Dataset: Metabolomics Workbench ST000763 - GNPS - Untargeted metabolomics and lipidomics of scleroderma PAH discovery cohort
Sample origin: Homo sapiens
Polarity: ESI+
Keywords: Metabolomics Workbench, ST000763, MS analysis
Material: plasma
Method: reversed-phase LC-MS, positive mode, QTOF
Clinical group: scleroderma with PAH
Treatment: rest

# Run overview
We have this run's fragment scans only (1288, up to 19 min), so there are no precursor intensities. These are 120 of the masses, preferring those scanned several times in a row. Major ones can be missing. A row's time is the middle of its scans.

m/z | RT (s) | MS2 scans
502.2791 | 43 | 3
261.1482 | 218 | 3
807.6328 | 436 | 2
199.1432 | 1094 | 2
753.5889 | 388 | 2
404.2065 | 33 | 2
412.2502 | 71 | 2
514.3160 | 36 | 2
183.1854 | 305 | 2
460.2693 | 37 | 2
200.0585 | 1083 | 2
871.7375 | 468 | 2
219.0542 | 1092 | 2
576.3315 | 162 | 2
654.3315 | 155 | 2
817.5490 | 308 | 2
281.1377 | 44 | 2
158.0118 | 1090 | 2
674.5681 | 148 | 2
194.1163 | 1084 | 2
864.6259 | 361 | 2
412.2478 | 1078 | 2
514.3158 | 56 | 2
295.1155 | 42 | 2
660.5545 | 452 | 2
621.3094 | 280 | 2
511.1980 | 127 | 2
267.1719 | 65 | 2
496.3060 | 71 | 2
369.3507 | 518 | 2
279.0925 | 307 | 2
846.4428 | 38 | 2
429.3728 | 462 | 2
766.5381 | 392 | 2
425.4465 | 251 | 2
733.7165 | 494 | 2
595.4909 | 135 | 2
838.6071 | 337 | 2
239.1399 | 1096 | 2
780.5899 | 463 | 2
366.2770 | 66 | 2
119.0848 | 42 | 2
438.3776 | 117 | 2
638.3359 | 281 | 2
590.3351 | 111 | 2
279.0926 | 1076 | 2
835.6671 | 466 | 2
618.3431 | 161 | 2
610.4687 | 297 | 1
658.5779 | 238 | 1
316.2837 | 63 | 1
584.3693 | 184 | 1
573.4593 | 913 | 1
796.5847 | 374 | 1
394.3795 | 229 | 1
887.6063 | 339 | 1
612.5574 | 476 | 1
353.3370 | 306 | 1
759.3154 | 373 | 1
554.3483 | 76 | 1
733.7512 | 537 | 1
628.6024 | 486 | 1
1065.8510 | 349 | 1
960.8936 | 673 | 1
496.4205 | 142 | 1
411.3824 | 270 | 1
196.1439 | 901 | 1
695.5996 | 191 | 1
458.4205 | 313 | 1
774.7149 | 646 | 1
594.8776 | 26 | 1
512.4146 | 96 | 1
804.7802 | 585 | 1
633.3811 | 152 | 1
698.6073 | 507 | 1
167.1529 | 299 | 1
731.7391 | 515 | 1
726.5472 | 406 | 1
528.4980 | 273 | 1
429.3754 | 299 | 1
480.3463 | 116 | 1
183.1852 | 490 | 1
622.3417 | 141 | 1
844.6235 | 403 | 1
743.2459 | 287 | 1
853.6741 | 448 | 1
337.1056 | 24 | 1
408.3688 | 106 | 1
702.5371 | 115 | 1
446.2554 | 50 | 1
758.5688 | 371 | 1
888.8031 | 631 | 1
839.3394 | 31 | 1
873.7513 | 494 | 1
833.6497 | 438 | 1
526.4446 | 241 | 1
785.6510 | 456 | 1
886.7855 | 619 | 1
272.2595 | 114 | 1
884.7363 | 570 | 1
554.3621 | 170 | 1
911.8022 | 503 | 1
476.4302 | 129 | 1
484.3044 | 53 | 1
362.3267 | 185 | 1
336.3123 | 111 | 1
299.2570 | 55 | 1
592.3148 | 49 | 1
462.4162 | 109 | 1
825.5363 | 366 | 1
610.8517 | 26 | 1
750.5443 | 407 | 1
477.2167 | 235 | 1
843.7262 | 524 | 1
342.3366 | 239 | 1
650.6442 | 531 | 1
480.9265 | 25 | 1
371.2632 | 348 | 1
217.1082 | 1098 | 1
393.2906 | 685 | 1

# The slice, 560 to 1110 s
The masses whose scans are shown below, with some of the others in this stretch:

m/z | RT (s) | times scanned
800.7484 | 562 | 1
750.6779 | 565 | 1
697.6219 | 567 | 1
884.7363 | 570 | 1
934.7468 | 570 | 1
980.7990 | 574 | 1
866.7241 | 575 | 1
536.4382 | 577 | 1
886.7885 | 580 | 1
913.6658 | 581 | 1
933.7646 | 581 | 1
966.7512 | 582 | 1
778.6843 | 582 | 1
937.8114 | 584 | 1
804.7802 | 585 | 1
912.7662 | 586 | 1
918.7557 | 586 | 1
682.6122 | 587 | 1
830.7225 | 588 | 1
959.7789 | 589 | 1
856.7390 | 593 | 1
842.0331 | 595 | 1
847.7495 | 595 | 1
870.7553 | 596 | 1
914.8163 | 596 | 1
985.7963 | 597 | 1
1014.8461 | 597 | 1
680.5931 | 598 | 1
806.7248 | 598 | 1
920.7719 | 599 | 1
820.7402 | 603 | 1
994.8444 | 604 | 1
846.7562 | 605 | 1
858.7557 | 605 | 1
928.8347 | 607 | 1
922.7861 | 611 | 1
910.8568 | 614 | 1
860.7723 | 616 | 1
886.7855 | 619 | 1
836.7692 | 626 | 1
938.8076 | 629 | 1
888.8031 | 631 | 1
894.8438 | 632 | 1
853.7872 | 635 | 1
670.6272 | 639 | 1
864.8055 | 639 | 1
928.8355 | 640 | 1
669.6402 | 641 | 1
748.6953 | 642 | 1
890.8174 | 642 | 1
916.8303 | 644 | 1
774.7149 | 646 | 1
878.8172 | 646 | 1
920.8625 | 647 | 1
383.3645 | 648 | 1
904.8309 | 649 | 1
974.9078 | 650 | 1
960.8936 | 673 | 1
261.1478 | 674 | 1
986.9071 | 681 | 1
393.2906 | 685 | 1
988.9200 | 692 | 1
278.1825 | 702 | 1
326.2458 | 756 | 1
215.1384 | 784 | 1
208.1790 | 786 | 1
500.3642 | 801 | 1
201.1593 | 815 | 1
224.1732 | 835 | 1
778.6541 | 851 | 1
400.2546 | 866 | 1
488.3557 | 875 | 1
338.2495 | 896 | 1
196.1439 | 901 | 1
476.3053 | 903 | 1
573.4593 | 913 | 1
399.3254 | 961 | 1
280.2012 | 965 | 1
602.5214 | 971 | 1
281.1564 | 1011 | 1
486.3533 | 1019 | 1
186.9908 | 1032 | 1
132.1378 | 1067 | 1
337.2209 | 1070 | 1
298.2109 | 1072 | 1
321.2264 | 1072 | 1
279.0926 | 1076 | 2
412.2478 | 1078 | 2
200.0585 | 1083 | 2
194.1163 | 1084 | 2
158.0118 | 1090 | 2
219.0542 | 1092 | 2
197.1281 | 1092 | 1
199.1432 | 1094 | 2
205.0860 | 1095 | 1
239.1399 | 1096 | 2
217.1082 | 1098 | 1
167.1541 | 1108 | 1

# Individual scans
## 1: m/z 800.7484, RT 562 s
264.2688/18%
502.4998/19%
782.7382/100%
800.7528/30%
C52H98NO4+; most likely C52H97NO4 as [M+H]+. No structure assigned. Confidence 0.91.
Fragment ions:
- 264.2688 = C18H34N+
- 502.4998 = C34H64NO+
- 782.7382 = C52H96NO3+ (H2O lost)
- 800.7528 = precursor
Chance of each structure for C52H97NO4 [M+H]+:
- CCCCCC=CCC=CCCCCCCCC(=O)OCC(NC(=O)CCCCCCCCCCCCCCC)C(O)C=CCCCCCCCCCCCCC (in silico): 18%
- other: 82%

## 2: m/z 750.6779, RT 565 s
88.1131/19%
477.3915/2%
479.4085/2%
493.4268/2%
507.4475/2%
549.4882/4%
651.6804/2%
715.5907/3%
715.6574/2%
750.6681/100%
By mass alone: 88.1131 C5H14N+. No formula scored well. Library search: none.

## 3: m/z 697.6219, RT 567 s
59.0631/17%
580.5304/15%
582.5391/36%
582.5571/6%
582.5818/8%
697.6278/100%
Likely inorganic or metal-containing ion. Confidence 0.80.

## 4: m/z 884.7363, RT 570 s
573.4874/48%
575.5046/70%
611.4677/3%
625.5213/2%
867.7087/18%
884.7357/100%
Best ion formula, uncertain: C55H98NO7+.
Fragment ions:
- 573.4874 = C37H65O4+
- 575.5046 = C37H67O4+
- 611.4677 = C39H63O5+
- 867.7087 = C55H95O7+ (NH3 lost)
- 884.7357 = precursor

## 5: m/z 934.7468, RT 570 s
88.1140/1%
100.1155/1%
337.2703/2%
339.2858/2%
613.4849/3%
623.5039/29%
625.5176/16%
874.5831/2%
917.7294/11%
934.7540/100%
Best ion formula, uncertain: C59H100NO7+.
Fragment ions:
- 613.4849 = C39H65O5+
- 623.5039 = C41H67O4+
- 625.5176 = C41H69O4+
- 917.7294 = C59H97O7+ (NH3 lost)
- 934.7540 = precursor

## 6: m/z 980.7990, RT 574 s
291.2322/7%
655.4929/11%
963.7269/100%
Best ion formula, uncertain: C54H110NO13+. This spectrum alone may not be enough to confirm it. Some main peaks are unassigned, so the spectrum may be mixed.

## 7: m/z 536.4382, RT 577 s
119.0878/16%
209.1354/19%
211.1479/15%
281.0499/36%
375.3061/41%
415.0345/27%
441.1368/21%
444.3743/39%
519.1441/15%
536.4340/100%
No formula scored well. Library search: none.

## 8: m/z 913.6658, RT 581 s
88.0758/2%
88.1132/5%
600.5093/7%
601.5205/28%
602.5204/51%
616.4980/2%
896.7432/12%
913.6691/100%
Best ion formula, uncertain: C57H94KO6+.
Fragment ions:
- 600.5093 = C39H68O4+•
- 601.5205 = C39H69O4+
- 602.5204 = C41H71K+•
- 913.6691 = precursor

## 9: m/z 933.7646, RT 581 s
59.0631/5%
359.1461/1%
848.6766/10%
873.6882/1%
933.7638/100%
Best ion formula, uncertain: C59H101N2O6+. This ion alone may not settle the call. Confidence 0.66.
Fragment ions:
- 359.1461 = C27H19O+
- 848.6766 = C54H90NO6+ (C5H11N lost)
- 873.6882 = C56H91NO6+•
- 933.7638 = precursor

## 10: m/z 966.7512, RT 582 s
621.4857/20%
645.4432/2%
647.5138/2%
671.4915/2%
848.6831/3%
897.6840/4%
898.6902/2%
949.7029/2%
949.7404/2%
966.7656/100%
Best ion formula, uncertain: C63H100NO6+. Confidence 0.83. Class: Glycerolipids.
Fragment ions:
- 621.4857 = C41H65O4+
- 645.4432 = C41H59NO5+•
- 897.6840 = C58H91NO6+•
- 966.7656 = precursor

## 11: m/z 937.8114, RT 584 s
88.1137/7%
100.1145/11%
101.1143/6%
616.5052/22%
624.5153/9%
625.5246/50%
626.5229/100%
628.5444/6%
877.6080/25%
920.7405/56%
Best ion formula, uncertain: C60H106NO6+. What was isolated is the M+1 isotope of that ion.

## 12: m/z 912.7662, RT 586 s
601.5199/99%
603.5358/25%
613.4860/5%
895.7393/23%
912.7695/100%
Best ion formula, uncertain: C57H102NO7+.
Fragment ions:
- 601.5199 = C39H69O4+
- 603.5358 = C39H71O4+
- 613.4860 = C39H65O5+
- 895.7393 = C57H99O7+ (NH3 lost)
- 912.7695 = precursor

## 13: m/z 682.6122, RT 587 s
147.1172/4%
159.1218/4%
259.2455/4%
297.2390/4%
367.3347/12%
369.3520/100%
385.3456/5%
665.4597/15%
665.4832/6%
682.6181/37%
[M+NH4]+ of CE 18:2;O, C45H76O3. A better scan would help confirm this. Confidence 0.91.
Fragment ions:
- 367.3347 = C27H43+
- 369.3520 = C27H45+
- 385.3456 = C27H45O+
- 682.6181 = precursor

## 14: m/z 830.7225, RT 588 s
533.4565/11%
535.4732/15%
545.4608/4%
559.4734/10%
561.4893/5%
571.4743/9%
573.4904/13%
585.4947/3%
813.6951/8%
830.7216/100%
Ion formula C52H96NO6+; adduct and structure open. Confidence 0.99.
Fragment ions:
- 533.4565 = C34H61O4+
- 535.4732 = C34H63O4+
- 545.4608 = C35H61O4+
- 559.4734 = C36H63O4+
- 561.4893 = C36H65O4+
- 571.4743 = C37H63O4+
- 573.4904 = C37H65O4+
- 813.6951 = C52H93O6+ (NH3 lost)
- 830.7216 = precursor

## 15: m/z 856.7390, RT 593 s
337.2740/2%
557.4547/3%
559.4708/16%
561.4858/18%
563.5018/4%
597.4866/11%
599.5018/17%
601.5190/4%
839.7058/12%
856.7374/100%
Ion formula C54H98NO6+; adduct and structure open. Confidence 1.00. Class: Glycerolipids.
Fragment ions:
- 337.2740 = C21H37O3+
- 557.4547 = C36H61O4+
- 559.4708 = C36H63O4+
- 561.4858 = C36H65O4+
- 563.5018 = C36H67O4+
- 597.4866 = C39H65O4+
- 599.5018 = C39H67O4+
- 601.5190 = C39H69O4+
- 856.7374 = precursor

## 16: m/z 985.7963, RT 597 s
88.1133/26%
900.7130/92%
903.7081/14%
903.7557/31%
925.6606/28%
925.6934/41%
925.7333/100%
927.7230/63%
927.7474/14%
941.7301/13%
Best ion formula, uncertain: C63H105N2O6+. This ion alone may not settle the call. Confidence 0.55.
Fragment ions:
- 88.1133 = C5H14N+
- 900.7130 = C58H94NO6+ (C5H11N lost)
- 903.7081 = C61H93NO4+•
- 925.7333 = C61H97O6+ (C2H8N2 lost)
- 927.7230 = C59H95N2O6+ (C4H10 lost)
- 927.7474 = C61H99O6+ (C2H6N2 lost)
- 941.7301 = C60H97N2O6+ (C3H8 lost)

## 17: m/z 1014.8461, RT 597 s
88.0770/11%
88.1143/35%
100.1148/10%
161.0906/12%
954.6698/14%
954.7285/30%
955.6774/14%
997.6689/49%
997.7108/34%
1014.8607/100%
Best ion formula, uncertain: C66H112NO6+. A better scan would help confirm this.

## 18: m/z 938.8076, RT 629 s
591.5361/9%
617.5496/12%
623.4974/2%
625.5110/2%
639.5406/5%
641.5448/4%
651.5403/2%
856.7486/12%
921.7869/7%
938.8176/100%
Best ion formula, uncertain: C60H106NO6+. What was isolated is the M+2 isotope of that ion. Confidence 0.83.

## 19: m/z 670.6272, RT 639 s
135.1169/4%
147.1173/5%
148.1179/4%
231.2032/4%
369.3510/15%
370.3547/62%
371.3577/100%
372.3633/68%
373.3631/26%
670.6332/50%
By mass alone: 147.1173 C11H15+. Tentative formulas, best first: C43H80N3O2+, score 0.30. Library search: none.

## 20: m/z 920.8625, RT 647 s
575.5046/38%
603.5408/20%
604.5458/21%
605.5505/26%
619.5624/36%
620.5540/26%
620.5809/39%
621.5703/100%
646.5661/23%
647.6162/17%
Best ion formula, uncertain: C58H112NO6+. What was isolated is the M+2 isotope of that ion. Confidence 0.72.

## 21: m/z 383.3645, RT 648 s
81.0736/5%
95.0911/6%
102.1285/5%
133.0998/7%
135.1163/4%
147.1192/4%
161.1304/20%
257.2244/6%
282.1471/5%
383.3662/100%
Best ion formula, uncertain: C28H47+. A better scan would help confirm this.

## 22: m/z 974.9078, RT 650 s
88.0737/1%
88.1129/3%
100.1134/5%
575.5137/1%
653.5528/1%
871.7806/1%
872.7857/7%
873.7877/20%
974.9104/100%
By mass alone: 100.1134 C6H14N+, 88.1129 C5H14N+. No formula scored well. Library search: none.

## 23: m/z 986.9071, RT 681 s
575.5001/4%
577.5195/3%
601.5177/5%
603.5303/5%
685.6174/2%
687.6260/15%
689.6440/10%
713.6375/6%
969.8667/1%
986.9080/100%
Ion formula C63H120NO6+; adduct and structure open. Confidence 1.00. Class: Glycerolipids.
Fragment ions:
- 577.5195 = C37H69O4+
- 601.5177 = C39H69O4+
- 685.6174 = C45H81O4+
- 687.6260 = C45H83O4+
- 689.6440 = C45H85O4+
- 713.6375 = C46H83NO4+•
- 986.9080 = precursor

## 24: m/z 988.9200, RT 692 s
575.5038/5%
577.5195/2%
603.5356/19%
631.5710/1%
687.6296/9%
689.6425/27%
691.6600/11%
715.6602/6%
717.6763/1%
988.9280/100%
Best ion formula, uncertain: C63H122NO6+.
Fragment ions:
- 575.5038 = C37H67O4+
- 577.5195 = C37H69O4+
- 603.5356 = C39H71O4+
- 687.6296 = C45H83O4+
- 689.6425 = C45H85O4+
- 691.6600 = C45H87O4+
- 715.6602 = C47H87O4+
- 717.6763 = C47H89O4+
- 988.9280 = precursor

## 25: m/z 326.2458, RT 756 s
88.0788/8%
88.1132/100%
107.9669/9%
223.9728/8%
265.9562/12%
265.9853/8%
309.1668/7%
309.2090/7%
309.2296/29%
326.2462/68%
By mass alone: 88.1132 C5H14N+. No formula scored well. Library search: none.

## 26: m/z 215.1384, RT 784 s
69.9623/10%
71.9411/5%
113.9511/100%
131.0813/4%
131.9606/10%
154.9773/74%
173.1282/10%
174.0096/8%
Best ion formula, uncertain: C10H19N2O3+. This ion alone may not settle the call. Some main peaks are unassigned, so the spectrum may be mixed.

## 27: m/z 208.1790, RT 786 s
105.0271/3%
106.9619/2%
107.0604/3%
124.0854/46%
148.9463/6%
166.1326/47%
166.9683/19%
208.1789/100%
Neutral losses: C3H6 to 166.1326. By mass alone: 107.0604 C6H7N2+. No formula scored well. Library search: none.

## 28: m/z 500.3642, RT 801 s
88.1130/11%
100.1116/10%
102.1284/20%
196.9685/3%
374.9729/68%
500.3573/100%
By mass alone: 102.1284 C6H16N+, 100.1116 C6H14N+, 88.1130 C5H14N+. No formula scored well. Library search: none.

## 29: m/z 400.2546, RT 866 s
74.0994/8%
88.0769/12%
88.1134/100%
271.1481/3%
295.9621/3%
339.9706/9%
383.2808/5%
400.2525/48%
By mass alone: 88.1134 C5H14N+, 88.0769 C4H10NO+. Tentative formulas, best first: C17H38NO9+, score 0.14. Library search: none.

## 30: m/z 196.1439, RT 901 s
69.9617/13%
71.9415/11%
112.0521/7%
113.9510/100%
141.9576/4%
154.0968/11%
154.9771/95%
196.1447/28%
Best ion formula, uncertain: C10H18N3O+. This ion alone may not settle the call. Some main peaks are unassigned, so the spectrum may be mixed.

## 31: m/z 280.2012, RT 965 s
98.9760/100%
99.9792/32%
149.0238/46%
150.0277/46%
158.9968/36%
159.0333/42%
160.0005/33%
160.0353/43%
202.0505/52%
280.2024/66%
No formula scored well. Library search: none.

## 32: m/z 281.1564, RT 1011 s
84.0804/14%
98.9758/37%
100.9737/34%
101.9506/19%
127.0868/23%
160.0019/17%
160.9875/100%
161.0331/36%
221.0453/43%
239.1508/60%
By mass alone: 84.0804 C5H10N+. No formula scored well. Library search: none.

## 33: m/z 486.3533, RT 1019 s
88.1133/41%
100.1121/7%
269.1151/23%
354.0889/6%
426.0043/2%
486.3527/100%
By mass alone: 100.1121 C6H14N+, 88.1133 C5H14N+. No formula scored well. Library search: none.

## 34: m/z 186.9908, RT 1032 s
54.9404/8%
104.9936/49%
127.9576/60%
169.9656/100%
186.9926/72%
Likely inorganic or metal-containing ion. Confidence 0.80.

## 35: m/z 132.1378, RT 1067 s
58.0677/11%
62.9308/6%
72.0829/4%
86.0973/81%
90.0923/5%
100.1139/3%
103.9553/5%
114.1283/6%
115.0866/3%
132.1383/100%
C7H18NO+; most likely C7H17NO as [M+H]+. No structure assigned. Confidence 0.91. Class: Organonitrogen compounds.
Fragment ions:
- 86.0973 = C5H12N+ (C2H6O lost)
- 90.0923 = C4H12NO+ (C3H6 lost)
- 114.1283 = C7H16N+ (H2O lost)
- 132.1383 = precursor

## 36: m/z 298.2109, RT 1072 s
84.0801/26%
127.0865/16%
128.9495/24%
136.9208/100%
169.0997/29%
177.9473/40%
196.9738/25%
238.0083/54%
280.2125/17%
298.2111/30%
By mass alone: 84.0801 C5H10N+. No formula scored well. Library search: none.

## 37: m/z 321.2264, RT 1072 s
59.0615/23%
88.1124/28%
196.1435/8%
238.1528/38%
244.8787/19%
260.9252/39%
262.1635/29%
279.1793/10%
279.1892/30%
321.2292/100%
Neutral losses: C3H6 to 279.1793. By mass alone: 88.1124 C5H14N+, 59.0615 C2H7N2+. No formula scored well. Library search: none.

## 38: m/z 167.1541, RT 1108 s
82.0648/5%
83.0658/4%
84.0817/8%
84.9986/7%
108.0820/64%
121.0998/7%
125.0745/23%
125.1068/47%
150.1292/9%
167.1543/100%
Ion formula C10H19N2+; adduct and structure open. Confidence 0.91.
Fragment ions:
- 82.0648 = C5H8N+ (C5H11N lost)
- 84.0817 = C5H10N+ (C5H9N lost)
- 108.0820 = C7H10N+ (C3H9N lost)
- 125.1068 = C7H13N2+ (C3H6 lost)
- 167.1543 = precursor

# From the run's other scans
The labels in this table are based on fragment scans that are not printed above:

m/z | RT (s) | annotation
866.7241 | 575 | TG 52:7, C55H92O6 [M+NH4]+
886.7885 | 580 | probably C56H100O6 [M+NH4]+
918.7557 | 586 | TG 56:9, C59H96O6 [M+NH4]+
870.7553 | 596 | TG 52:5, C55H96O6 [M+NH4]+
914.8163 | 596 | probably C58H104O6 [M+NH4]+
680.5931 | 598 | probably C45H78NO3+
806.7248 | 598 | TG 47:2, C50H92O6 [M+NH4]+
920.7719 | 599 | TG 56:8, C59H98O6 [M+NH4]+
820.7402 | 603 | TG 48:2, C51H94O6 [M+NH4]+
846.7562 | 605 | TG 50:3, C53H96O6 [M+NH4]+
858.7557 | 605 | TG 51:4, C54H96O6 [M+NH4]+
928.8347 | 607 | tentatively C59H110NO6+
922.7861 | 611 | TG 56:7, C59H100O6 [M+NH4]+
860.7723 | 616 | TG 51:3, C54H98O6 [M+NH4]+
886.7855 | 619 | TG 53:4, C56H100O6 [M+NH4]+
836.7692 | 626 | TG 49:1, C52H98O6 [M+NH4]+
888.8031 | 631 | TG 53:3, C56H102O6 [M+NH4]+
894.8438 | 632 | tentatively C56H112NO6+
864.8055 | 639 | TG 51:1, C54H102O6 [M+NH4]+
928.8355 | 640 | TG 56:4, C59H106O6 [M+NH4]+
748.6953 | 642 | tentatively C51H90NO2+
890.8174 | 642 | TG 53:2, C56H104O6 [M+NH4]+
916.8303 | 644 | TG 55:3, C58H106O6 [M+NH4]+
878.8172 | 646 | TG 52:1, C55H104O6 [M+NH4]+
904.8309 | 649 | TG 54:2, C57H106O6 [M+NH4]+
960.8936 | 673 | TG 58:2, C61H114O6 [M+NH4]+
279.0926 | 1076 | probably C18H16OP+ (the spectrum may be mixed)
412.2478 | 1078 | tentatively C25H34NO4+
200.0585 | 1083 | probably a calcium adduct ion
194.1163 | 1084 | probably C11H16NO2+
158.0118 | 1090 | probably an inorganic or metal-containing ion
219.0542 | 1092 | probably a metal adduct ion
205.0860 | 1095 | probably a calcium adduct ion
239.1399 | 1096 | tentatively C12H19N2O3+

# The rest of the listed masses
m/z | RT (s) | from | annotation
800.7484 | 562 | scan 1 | probably C52H97NO4 [M+H]+
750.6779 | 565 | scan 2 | no label
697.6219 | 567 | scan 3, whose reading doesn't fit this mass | no label
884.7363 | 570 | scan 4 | tentatively C55H98NO7+
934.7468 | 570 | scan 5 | tentatively C59H100NO7+
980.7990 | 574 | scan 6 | tentatively C54H110NO13+ (the spectrum may be mixed)
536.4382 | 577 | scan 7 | no label
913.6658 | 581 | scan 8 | tentatively C57H94KO6+
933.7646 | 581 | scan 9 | tentatively C59H101N2O6+
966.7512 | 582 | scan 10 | tentatively C63H100NO6+
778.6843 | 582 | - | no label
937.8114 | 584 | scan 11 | perhaps an isotope peak of C60H106NO6+
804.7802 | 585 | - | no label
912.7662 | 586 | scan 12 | tentatively C57H102NO7+
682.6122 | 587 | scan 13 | likely CE 18:2;O, C45H76O3 [M+NH4]+
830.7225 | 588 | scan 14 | C52H96NO6+
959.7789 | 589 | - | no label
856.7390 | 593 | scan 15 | C54H98NO6+
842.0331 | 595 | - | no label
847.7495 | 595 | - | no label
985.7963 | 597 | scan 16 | tentatively C63H105N2O6+
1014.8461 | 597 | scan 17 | tentatively C66H112NO6+
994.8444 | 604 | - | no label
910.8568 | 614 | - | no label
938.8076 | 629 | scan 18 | perhaps an isotope peak of C60H106NO6+
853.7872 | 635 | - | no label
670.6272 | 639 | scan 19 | no label
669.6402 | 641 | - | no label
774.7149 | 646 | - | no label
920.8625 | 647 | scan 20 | perhaps an isotope peak of C58H112NO6+
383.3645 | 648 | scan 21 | tentatively C28H47+
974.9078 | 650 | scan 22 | no label
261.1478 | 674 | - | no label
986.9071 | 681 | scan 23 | C63H120NO6+
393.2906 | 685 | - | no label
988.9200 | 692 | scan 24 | tentatively C63H122NO6+
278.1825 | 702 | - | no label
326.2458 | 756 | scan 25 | no label
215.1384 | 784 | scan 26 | tentatively C10H19N2O3+ (the spectrum may be mixed)
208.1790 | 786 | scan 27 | no label
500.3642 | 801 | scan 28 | no label
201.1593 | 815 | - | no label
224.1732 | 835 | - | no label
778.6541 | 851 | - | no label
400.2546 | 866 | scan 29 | no label
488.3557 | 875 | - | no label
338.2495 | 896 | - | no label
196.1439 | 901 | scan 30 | tentatively C10H18N3O+ (the spectrum may be mixed)
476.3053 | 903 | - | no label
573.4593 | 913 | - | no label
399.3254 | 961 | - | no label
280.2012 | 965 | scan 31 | no label
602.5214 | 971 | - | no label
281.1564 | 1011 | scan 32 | no label
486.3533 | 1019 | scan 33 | no label
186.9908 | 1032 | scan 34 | probably an inorganic or metal-containing ion
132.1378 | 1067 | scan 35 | probably C7H17NO [M+H]+
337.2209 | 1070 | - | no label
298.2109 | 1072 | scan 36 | no label
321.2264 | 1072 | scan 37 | no label
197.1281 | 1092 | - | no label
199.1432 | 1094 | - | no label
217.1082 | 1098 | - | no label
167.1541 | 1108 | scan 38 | C10H19N2+